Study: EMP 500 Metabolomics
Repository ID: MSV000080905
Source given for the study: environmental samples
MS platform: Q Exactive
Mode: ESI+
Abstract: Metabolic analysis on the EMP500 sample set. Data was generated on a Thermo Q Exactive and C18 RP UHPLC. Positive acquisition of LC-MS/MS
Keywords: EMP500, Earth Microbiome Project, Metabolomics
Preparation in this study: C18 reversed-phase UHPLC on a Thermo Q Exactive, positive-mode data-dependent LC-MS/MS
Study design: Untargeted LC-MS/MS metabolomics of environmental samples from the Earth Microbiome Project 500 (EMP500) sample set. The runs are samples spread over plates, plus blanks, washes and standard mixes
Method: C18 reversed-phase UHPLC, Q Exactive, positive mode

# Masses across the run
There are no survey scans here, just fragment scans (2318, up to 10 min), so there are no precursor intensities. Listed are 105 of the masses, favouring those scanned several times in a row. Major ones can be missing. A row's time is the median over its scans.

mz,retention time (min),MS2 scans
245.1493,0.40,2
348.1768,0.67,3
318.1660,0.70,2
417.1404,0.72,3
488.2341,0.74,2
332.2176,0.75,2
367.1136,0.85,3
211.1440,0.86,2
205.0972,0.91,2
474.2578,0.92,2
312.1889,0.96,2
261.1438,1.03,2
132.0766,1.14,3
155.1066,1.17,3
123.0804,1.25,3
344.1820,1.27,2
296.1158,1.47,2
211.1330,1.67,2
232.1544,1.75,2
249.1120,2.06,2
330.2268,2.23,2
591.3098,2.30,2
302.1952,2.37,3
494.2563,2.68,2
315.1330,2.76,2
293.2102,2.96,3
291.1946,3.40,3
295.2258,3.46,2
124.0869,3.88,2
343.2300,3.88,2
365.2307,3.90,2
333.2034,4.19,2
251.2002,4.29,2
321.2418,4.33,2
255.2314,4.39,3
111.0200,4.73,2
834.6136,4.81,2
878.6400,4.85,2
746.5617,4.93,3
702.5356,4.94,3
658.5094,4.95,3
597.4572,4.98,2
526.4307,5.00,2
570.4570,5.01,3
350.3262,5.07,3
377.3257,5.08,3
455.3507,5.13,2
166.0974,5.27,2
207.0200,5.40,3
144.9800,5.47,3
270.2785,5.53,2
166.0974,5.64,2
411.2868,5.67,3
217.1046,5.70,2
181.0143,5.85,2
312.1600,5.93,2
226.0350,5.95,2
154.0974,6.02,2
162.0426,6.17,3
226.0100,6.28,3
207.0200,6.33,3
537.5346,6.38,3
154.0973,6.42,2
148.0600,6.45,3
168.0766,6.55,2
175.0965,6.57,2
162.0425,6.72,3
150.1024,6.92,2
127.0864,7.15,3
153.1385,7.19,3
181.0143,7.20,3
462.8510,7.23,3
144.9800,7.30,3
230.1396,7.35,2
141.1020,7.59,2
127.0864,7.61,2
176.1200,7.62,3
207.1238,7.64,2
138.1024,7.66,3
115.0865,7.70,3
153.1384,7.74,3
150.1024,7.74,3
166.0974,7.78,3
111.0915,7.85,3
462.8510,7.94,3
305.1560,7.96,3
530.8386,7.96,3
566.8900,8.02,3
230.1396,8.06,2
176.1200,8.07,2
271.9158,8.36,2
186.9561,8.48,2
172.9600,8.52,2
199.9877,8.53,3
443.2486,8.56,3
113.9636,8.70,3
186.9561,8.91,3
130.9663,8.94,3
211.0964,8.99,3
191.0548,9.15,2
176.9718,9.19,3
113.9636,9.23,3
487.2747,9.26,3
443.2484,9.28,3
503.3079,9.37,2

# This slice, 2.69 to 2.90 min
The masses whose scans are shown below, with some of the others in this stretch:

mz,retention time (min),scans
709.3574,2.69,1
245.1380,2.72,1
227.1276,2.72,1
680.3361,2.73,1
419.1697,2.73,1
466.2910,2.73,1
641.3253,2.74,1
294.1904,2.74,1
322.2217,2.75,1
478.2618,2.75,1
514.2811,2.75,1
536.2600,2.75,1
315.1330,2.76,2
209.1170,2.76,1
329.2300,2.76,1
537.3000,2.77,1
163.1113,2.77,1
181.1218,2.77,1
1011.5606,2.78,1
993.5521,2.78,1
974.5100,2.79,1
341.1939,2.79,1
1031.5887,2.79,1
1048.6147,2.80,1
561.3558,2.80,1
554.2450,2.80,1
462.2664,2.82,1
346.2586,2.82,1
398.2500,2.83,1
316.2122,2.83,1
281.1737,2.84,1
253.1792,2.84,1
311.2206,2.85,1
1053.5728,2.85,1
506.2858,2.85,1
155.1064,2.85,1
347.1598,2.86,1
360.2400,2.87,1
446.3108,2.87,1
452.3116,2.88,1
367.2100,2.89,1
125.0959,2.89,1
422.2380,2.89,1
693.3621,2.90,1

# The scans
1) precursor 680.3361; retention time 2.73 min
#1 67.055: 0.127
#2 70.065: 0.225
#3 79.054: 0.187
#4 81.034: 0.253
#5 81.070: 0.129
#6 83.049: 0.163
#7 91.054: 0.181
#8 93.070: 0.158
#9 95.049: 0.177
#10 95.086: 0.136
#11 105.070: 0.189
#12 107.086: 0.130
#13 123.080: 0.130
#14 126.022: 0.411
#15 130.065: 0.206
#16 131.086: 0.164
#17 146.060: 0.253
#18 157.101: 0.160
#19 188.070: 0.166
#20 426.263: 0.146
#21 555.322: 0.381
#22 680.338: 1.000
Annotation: Low-mass fragments fit 157.101 C12H13+, 131.086 C10H11+, 130.065 C9H8N+, 107.086 C8H11+, 105.070 C8H9+, 95.086 C7H11+, 95.049 C6H7O+, 93.070 C7H9+, 91.054 C7H7+, 83.049 C5H7O+, 81.070 C6H9+, 81.034 C5H5O+, 79.054 C6H7+, 70.065 C4H8N+, 67.055 C5H7+. Commonly read as 130.065 (indole methylene), 91.054 (benzyl or tropylium), 70.065 (proline immonium), though other structures fit.

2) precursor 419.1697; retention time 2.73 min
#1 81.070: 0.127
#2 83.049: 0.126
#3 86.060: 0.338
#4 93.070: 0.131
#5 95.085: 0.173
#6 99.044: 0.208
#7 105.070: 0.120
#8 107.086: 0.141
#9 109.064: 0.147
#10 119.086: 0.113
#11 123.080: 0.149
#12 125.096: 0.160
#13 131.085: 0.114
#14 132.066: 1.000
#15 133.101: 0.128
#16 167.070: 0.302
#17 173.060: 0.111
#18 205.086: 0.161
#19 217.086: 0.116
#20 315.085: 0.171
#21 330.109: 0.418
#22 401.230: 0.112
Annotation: Tentative composition C22H27O8+. (p = 0.73).
Assigned peaks: 330.109 = C18H18O6+•; 315.085 = C17H15O6+; 217.086 = C13H13O3+; 205.086 = C12H13O3+; 173.060 = C11H9O2+; 167.070 = C9H11O3+; 133.101 = C10H13+; 131.085 = C10H11+; 125.096 = C8H13O+; 123.080 = C8H11O+; 119.086 = C9H11+; 109.064 = C7H9O+; 107.086 = C8H11+; 105.070 = C8H9+; 99.044 = C5H7O2+; 95.085 = C7H11+; 93.070 = C7H9+; 83.049 = C5H7O+; 81.070 = C6H9+

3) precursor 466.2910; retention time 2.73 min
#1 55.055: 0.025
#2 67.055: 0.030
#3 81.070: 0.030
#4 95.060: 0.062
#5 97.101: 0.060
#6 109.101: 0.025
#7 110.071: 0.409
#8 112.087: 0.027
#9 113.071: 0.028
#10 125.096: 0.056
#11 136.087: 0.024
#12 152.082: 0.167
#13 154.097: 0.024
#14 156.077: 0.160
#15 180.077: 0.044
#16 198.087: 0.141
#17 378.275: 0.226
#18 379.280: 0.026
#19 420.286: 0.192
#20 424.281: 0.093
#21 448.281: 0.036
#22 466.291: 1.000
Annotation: Formula candidates: C24H40N3O6+, score 0.88. The first would be C24H39N3O6 as [M+H]+. If C24H40N3O6+: assigned ions: 448.281 C24H38N3O5+, 424.281 C22H38N3O5+, 420.286 C23H38N3O4+, 378.275 C21H36N3O3+, 198.087 C8H12N3O3+, 180.077 C8H10N3O2+, 156.077 C6H10N3O2+, 154.097 C7H12N3O+, 152.082 C7H10N3O+, 136.087 C7H10N3+, 125.096 C8H13O+, 113.071 C5H9N2O+, 112.087 C5H10N3+, 110.071 C5H8N3+, 109.101 C8H13+, 97.101 C7H13+, 95.060 C5H7N2+, 81.070 C6H9+, 67.055 C5H7+, 55.055 C4H7+. Neutral losses: C2H2O to 424.281, CH2O2 to 420.286.

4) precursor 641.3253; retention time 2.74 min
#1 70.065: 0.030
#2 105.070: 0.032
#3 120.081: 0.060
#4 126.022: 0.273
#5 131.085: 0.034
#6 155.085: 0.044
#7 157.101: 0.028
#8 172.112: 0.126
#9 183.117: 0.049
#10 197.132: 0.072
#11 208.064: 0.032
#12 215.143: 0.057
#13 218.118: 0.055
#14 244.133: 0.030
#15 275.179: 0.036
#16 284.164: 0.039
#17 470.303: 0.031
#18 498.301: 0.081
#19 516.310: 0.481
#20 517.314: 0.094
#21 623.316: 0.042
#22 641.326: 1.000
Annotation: Formula candidates: C31H49N2O12+, score 0.17. Low-mass fragments fit 172.112 C12H14N+, 157.101 C12H13+, 155.085 C12H11+, 131.085 C10H11+, 120.081 C8H10N+, 105.070 C8H9+, 70.065 C4H8N+.

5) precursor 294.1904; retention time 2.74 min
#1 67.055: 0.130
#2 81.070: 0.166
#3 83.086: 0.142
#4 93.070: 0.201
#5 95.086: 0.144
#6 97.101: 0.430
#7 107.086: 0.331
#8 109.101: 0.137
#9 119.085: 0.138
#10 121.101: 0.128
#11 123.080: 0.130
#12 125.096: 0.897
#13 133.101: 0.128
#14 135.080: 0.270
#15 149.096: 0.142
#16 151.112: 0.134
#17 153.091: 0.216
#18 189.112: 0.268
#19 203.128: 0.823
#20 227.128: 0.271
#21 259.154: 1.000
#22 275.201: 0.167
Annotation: Likely the lipid MG 10:1;O2 (C13H24O6, [M+NH4]+). (p = 0.75).
Assigned peaks: 259.154 = C13H23O5+ (H2O + NH3 lost); 227.128 = C12H19O4+; 203.128 = C10H19O4+ (C3H9NO2 lost); 189.112 = C9H17O4+; 153.091 = C9H13O2+; 151.112 = C10H15O+; 149.096 = C10H13O+; 135.080 = C9H11O+; 133.101 = C10H13+; 125.096 = C8H13O+; 123.080 = C8H11O+; 121.101 = C9H13+; 119.085 = C9H11+; 109.101 = C8H13+; 107.086 = C8H11+; 97.101 = C7H13+; 95.086 = C7H11+; 93.070 = C7H9+; 83.086 = C6H11+; 81.070 = C6H9+; 67.055 = C5H7+

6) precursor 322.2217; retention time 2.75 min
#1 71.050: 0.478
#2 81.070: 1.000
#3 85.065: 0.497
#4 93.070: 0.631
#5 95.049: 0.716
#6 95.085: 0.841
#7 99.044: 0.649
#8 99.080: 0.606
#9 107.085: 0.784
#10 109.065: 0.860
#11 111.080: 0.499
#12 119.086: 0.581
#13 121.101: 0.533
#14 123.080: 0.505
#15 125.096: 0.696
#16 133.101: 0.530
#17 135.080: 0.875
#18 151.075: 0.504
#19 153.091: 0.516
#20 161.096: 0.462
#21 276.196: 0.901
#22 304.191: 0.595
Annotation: Tentative composition C15H32NO6+. (p = 0.56).
Assigned peaks: 161.096 = C11H13O+; 153.091 = C9H13O2+; 151.075 = C9H11O2+; 135.080 = C9H11O+; 133.101 = C10H13+; 125.096 = C8H13O+; 123.080 = C8H11O+; 121.101 = C9H13+; 119.086 = C9H11+; 111.080 = C7H11O+; 109.065 = C7H9O+; 107.085 = C8H11+; 99.080 = C6H11O+; 99.044 = C5H7O2+; 95.085 = C7H11+; 95.049 = C6H7O+; 93.070 = C7H9+; 85.065 = C5H9O+; 81.070 = C6H9+; 71.050 = C4H7O+

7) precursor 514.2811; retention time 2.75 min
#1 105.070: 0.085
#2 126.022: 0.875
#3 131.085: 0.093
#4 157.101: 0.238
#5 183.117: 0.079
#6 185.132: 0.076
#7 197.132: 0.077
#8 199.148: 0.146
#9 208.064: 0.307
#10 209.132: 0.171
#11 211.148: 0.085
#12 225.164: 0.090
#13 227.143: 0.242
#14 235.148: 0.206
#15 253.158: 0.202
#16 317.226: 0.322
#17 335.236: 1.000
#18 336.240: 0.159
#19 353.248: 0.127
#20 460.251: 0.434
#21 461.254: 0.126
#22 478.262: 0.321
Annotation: Tentatively 7-oxo-taurodeoxycholate, CC(CCC(=O)NCCS(=O)(=O)O)C1CCC2C3C(=O)CC4CC(O)CCC4(C)C3CC(O)C12C (C26H43NO7S, [M+H]+). (p = 0.54). Likely class: Steroids and steroid derivatives.
Ranked candidates for C26H43NO7S [M+H]+: 7-oxo-taurodeoxycholate, CC(CCC(=O)NCCS(=O)(=O)O)C1CCC2C3C(=O)CC4CC(O)CCC4(C)C3CC(O)C12C 54%; other 46%
Assigned peaks: 478.262 = C26H40NO5S+ (2 H2O lost); 460.251 = C26H38NO4S+ (3 H2O lost); 353.248 = C24H33O2+; 335.236 = C24H31O+; 317.226 = C24H29+; 253.158 = C18H21O+; 235.148 = C18H19+; 227.143 = C16H19O+; 225.164 = C17H21+; 211.148 = C16H19+; 209.132 = C16H17+; 208.064 = C7H14NO4S+; 199.148 = C15H19+; 197.132 = C15H17+; 185.132 = C14H17+; 183.117 = C14H15+; 157.101 = C12H13+; 131.085 = C10H11+; 126.022 = C2H8NO3S+; 105.070 = C8H9+

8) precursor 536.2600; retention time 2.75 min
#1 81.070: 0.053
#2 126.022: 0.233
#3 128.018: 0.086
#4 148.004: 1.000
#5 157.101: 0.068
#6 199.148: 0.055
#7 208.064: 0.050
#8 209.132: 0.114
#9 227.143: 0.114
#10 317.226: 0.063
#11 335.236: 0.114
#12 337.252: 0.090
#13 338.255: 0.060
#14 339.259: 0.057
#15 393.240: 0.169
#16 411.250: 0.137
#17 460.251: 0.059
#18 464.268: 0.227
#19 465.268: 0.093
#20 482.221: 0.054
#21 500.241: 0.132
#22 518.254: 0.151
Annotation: Neutral losses: 2 H2O to 500.241. Low-mass fragments fit 157.101 C12H13+, 81.070 C6H9+.

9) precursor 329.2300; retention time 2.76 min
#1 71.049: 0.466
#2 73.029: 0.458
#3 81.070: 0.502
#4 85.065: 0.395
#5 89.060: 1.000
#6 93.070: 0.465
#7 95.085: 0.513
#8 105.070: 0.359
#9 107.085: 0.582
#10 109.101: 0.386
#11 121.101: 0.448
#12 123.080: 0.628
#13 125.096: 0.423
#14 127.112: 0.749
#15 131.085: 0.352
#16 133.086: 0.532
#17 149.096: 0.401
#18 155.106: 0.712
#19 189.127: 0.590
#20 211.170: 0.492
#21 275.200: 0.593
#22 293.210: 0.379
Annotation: Tentative composition C18H33O5+. This scan alone may not settle the call. (p = 0.77).
Assigned peaks: 293.210 = C18H29O3+ (2 H2O lost); 275.200 = C18H27O2+ (3 H2O lost); 211.170 = C13H23O2+; 155.106 = C9H15O2+; 149.096 = C10H13O+; 131.085 = C10H11+; 127.112 = C8H15O+; 125.096 = C8H13O+; 123.080 = C8H11O+; 121.101 = C9H13+; 109.101 = C8H13+; 107.085 = C8H11+; 105.070 = C8H9+; 95.085 = C7H11+; 93.070 = C7H9+; 85.065 = C5H9O+; 81.070 = C6H9+; 73.029 = C3H5O2+; 71.049 = C4H7O+

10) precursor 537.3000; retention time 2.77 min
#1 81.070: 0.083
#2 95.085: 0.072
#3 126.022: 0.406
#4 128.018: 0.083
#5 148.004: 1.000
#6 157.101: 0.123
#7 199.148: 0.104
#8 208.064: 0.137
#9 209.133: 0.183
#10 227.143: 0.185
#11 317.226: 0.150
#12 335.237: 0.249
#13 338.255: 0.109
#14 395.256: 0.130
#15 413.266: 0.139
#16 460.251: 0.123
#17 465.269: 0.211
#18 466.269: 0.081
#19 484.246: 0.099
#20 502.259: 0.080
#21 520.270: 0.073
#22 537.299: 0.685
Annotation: Formula candidates: C28H45N2O6S+, score 0.24. Low-mass fragments fit 157.101 C12H13+, 95.085 C7H11+, 81.070 C6H9+.

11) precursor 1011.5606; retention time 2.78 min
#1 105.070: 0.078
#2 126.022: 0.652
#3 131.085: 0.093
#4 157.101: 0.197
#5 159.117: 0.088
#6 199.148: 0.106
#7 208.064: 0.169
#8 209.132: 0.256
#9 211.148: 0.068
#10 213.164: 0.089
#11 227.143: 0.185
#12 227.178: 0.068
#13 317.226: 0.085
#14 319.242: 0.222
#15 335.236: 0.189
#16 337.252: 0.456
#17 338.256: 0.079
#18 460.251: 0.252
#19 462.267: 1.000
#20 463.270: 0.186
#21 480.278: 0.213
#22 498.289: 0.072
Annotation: Low-mass fragments fit 159.117 C12H15+, 157.101 C12H13+, 131.085 C10H11+, 105.070 C8H9+.

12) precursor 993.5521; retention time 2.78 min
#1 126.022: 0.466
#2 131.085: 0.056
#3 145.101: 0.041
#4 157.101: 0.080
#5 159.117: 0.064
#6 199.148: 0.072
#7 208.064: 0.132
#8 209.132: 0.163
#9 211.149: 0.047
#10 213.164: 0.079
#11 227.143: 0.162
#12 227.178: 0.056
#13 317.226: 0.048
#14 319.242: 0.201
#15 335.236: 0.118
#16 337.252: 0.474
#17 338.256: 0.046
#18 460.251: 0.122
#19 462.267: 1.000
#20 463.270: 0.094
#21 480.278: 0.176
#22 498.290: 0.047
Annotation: Tentatively CC(CC(=O)NCCS(=O)(=O)O)C1CCC2C3C(O)CC4CC(O)CCC4(C)C3CCC12C or a related isomer (C25H43NO6S, [2M+Na]+). This ion alone may not settle the call. (p = 0.52).
Assigned peaks: 227.178 = C17H23+; 213.164 = C16H21+; 208.064 = C7H14NO4S+; 199.148 = C15H19+; 159.117 = C12H15+; 157.101 = C12H13+; 145.101 = C11H13+; 131.085 = C10H11+; 126.022 = C2H8NO3S+

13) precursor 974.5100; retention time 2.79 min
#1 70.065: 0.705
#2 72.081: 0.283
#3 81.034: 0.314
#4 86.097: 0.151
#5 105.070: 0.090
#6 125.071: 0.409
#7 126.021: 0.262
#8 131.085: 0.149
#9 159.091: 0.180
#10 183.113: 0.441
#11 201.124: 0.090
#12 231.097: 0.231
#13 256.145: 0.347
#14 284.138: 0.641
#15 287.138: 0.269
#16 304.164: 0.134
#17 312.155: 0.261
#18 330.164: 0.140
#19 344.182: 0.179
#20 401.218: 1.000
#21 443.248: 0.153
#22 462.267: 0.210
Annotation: Low-mass fragments fit 159.091 C10H11N2+, 131.085 C10H11+, 105.070 C8H9+, 86.097 C5H12N+, 81.034 C5H5O+, 72.081 C4H10N+, 70.065 C4H8N+. Commonly read as 159.091 (tryptophan immonium), 86.097 (leucine or isoleucine immonium), 70.065 (proline immonium), though other structures fit.

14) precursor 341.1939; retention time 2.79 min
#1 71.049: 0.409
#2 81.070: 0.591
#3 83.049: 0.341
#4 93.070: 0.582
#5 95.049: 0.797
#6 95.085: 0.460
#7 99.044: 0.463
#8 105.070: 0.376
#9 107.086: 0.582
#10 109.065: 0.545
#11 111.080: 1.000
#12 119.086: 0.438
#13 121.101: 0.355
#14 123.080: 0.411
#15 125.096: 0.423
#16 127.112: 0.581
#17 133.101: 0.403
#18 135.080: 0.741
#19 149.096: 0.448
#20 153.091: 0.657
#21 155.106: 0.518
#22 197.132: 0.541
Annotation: Tentative composition C18H29O6+. This scan alone may not settle the call. (p = 0.75).
Assigned peaks: 197.132 = C15H17+; 155.106 = C9H15O2+; 153.091 = C9H13O2+; 149.096 = C10H13O+; 135.080 = C9H11O+; 133.101 = C10H13+; 127.112 = C8H15O+; 125.096 = C8H13O+; 123.080 = C8H11O+; 121.101 = C9H13+; 119.086 = C9H11+; 111.080 = C7H11O+; 109.065 = C7H9O+; 107.086 = C8H11+; 105.070 = C8H9+; 99.044 = C5H7O2+; 95.085 = C7H11+; 95.049 = C6H7O+; 93.070 = C7H9+; 83.049 = C5H7O+; 81.070 = C6H9+; 71.049 = C4H7O+

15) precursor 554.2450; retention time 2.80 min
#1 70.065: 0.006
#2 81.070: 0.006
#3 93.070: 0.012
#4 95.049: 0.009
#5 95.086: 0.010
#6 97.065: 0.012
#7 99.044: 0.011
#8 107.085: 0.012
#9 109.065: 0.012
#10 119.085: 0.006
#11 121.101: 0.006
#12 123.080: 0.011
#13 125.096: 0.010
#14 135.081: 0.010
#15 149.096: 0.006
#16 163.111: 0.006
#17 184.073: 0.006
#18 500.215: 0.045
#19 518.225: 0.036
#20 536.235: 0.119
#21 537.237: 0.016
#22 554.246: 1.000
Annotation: Formula candidates: C23H40NO14+, score 0.79. The first would be C23H39NO14 as [M+H]+. If C23H40NO14+: peaks explained: 536.235 C23H38NO13+, 518.225 C23H36NO12+, 500.215 C23H34NO11+, 163.111 C11H15O+, 149.096 C10H13O+, 135.081 C9H11O+, 125.096 C8H13O+, 123.080 C8H11O+, 121.101 C9H13+, 119.085 C9H11+, 109.065 C7H9O+, 107.085 C8H11+, 99.044 C5H7O2+, 97.065 C6H9O+, 95.086 C7H11+, 95.049 C6H7O+, 93.070 C7H9+, 81.070 C6H9+, 70.065 C4H8N+. Neutral losses: H2O to 536.235, 2 H2O to 518.225, 3 H2O to 500.215.

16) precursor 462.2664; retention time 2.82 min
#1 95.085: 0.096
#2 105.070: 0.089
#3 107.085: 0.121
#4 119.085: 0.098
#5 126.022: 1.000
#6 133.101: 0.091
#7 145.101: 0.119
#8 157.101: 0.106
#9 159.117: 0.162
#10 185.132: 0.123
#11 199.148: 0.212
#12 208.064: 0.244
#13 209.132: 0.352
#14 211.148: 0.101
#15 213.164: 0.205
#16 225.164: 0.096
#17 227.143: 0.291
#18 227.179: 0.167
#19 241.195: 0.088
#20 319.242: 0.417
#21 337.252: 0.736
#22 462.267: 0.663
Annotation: Tentative composition C26H40NO4S+. (p = 0.64).
Assigned peaks: 462.267 = C26H40NO4S+ (precursor); 337.252 = C24H33O+; 319.242 = C24H31+; 241.195 = C18H25+; 227.179 = C17H23+; 227.143 = C16H19O+; 225.164 = C17H21+; 213.164 = C16H21+; 211.148 = C16H19+; 209.132 = C16H17+; 208.064 = C7H14NO4S+; 199.148 = C15H19+; 185.132 = C14H17+; 159.117 = C12H15+; 157.101 = C12H13+; 145.101 = C11H13+; 133.101 = C10H13+; 126.022 = C2H8NO3S+; 119.085 = C9H11+; 107.085 = C8H11+; 105.070 = C8H9+; 95.085 = C7H11+

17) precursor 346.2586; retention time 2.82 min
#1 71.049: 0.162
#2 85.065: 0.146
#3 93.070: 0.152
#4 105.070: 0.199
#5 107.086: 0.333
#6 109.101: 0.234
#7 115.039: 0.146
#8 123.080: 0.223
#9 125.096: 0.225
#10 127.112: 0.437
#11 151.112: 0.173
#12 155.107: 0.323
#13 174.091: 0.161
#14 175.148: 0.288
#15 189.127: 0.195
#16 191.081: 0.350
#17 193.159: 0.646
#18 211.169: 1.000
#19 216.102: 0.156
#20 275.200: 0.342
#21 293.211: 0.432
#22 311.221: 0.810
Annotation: C18H36NO5+; most likely C18H32O5 as [M+NH4]+. No structure assigned. (p = 0.90).
Assigned peaks: 311.221 = C18H31O4+ (H2O + NH3 lost); 293.211 = C18H29O3+ (2 H2O + NH3 lost); 275.200 = C18H27O2+; 211.169 = C13H23O2+; 189.127 = C13H17O+; 175.148 = C13H19+; 174.091 = C11H12NO+; 155.107 = C9H15O2+; 151.112 = C10H15O+; 127.112 = C8H15O+; 125.096 = C8H13O+; 123.080 = C8H11O+; 115.039 = C5H7O3+; 109.101 = C8H13+; 107.086 = C8H11+; 105.070 = C8H9+; 93.070 = C7H9+; 85.065 = C5H9O+; 71.049 = C4H7O+

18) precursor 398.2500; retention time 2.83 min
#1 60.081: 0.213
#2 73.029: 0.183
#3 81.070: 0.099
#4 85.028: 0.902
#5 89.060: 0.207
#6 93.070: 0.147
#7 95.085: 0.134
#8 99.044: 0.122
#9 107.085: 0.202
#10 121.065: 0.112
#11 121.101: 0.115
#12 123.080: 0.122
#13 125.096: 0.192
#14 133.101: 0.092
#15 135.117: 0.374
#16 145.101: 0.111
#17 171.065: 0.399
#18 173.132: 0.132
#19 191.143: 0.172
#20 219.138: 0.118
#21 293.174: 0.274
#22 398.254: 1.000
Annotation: C21H36NO6+; most likely C21H35NO6 as [M+H]+. No structure assigned. (p = 0.82).
Assigned peaks: 398.254 = C21H36NO6+ (precursor); 293.174 = C17H25O4+; 219.138 = C14H19O2+; 191.143 = C13H19O+; 173.132 = C13H17+; 171.065 = C8H11O4+; 145.101 = C11H13+; 135.117 = C10H15+; 133.101 = C10H13+; 125.096 = C8H13O+; 123.080 = C8H11O+; 121.101 = C9H13+; 121.065 = C8H9O+; 107.085 = C8H11+; 99.044 = C5H7O2+; 95.085 = C7H11+; 93.070 = C7H9+; 85.028 = C4H5O2+; 81.070 = C6H9+; 73.029 = C3H5O2+; 60.081 = C3H10N+

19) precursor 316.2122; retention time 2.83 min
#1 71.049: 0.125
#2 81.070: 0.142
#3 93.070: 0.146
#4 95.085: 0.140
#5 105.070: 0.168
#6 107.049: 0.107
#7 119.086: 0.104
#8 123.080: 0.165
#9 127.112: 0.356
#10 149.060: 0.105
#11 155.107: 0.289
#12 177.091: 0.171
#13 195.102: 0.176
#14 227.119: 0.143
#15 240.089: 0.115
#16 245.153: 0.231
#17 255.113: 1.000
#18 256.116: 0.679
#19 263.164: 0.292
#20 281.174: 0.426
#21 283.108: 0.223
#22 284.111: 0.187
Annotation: Tentative composition C16H30NO5+. (p = 0.68).
Assigned peaks: 281.174 = C16H25O4+ (H2O + NH3 lost); 263.164 = C16H23O3+ (2 H2O + NH3 lost); 245.153 = C16H21O2+; 155.107 = C9H15O2+; 149.060 = C9H9O2+; 127.112 = C8H15O+; 123.080 = C8H11O+; 119.086 = C9H11+; 107.049 = C7H7O+; 105.070 = C8H9+; 95.085 = C7H11+; 93.070 = C7H9+; 81.070 = C6H9+; 71.049 = C4H7O+

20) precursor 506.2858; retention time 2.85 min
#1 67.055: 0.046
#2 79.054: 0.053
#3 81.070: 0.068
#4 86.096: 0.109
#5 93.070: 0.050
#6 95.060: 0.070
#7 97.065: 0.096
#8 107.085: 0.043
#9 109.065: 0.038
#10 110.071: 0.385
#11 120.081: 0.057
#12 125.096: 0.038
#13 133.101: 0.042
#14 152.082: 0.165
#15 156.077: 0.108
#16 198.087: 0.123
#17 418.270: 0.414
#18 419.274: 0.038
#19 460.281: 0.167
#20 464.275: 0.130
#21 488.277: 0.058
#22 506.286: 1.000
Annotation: A weak lead: PC 16:1;O, C24H46NO9P, [M+H-H2O]+. This scan alone may not settle the call. (p = 0.64).
Assigned peaks: 506.286 = C24H45NO8P+ (precursor); 488.277 = C24H43NO7P+ (H2O lost); 464.275 = C22H43NO7P+ (C2H2O lost); 460.281 = C23H43NO6P+ (CH2O2 lost); 418.270 = C21H41NO5P+ (C3H4O3 lost); 133.101 = C10H13+; 125.096 = C8H13O+; 120.081 = C8H10N+; 109.065 = C7H9O+; 107.085 = C8H11+; 97.065 = C6H9O+; 93.070 = C7H9+; 86.096 = C5H12N+; 81.070 = C6H9+; 79.054 = C6H7+; 67.055 = C5H7+

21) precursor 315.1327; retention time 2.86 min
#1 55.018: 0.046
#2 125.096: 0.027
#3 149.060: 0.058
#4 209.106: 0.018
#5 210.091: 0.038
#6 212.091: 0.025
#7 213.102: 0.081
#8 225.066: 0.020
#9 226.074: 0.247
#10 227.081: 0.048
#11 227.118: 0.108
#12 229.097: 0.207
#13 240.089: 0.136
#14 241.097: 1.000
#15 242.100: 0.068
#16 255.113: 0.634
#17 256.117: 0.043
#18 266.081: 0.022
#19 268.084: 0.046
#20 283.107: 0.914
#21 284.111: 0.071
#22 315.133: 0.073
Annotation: C17H19N2O4+; most likely C17H18N2O4 as [M+H]+. No structure assigned. This scan alone may not settle the call. (p = 0.76).
Assigned peaks: 315.133 = C17H19N2O4+ (precursor); 283.107 = C16H15N2O3+ (CH4O lost); 255.113 = C15H15N2O2+ (C2H4O2 lost); 241.097 = C14H13N2O2+ (C3H6O2 lost); 240.089 = C14H12N2O2+•; 229.097 = C13H13N2O2+ (C4H6O2 lost); 227.118 = C14H15N2O+ (C3H4O3 lost); 227.081 = C13H11N2O2+ (C4H8O2 lost); 226.074 = C13H10N2O2+•; 213.102 = C13H13N2O+; 149.060 = C9H9O2+; 55.018 = C3H3O+

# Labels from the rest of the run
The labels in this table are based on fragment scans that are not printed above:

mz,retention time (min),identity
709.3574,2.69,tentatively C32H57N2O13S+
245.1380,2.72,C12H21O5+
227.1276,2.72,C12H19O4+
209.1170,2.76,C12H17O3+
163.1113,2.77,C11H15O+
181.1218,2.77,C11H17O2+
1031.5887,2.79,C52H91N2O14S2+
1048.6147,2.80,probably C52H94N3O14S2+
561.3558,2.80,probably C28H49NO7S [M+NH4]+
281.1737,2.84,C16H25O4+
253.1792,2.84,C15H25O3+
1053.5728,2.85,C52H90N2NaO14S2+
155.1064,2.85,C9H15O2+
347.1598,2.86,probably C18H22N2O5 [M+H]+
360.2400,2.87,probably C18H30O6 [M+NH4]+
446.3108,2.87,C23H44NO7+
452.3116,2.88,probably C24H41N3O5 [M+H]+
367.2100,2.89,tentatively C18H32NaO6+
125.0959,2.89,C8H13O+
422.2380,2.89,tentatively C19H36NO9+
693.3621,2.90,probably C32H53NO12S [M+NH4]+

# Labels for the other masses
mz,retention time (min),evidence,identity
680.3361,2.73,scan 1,not assigned
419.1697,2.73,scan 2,tentatively C22H27O8+
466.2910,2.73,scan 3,not assigned
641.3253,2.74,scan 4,not assigned
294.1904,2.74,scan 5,"likely MG 10:1;O2, C13H24O6 [M+NH4]+"
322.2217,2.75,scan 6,tentatively C15H32NO6+
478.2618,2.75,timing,probably [M+H-2H2O]+ of the molecule that gives 514.2811 (tentatively 7-oxo-taurodeoxycholate)
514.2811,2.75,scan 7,"tentatively 7-oxo-taurodeoxycholate, C26H43NO7S [M+H]+"
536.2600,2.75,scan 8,not assigned
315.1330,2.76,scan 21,probably C17H18N2O4 [M+H]+
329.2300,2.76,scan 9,tentatively C18H33O5+
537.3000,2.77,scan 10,not assigned
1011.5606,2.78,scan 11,not assigned
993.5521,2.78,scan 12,"tentatively CC(CC(=O)NCCS(=O)(=O)O)C1CCC2C3C(O)CC4CC(O)CCC4(C)C3CCC12C or an isomer, C25H43NO6S [2M+Na]+"
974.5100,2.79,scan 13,not assigned
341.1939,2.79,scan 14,tentatively C18H29O6+
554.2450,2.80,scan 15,not assigned
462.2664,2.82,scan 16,tentatively C26H40NO4S+
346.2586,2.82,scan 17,probably C18H32O5 [M+NH4]+
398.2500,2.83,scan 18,probably C21H35NO6 [M+H]+
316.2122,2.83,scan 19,tentatively C16H30NO5+
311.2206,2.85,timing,probably [M+H-H2O]+ of the molecule that gives 346.2586 (C18H32O5)
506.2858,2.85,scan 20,"tentatively PC 16:1;O, C24H46NO9P [M+H-H2O]+"

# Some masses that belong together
- At 2.75 min, 2 masses probably come from one molecule, tentatively 7-oxo-taurodeoxycholate (C26H43NO7S): 514.2811 [M+H]+ and 478.2618 [M+H-2H2O]+.
- At 2.82 min, 2 masses probably come from one molecule, C18H32O5: 346.2586 [M+NH4]+ and 311.2206 [M+H-H2O]+.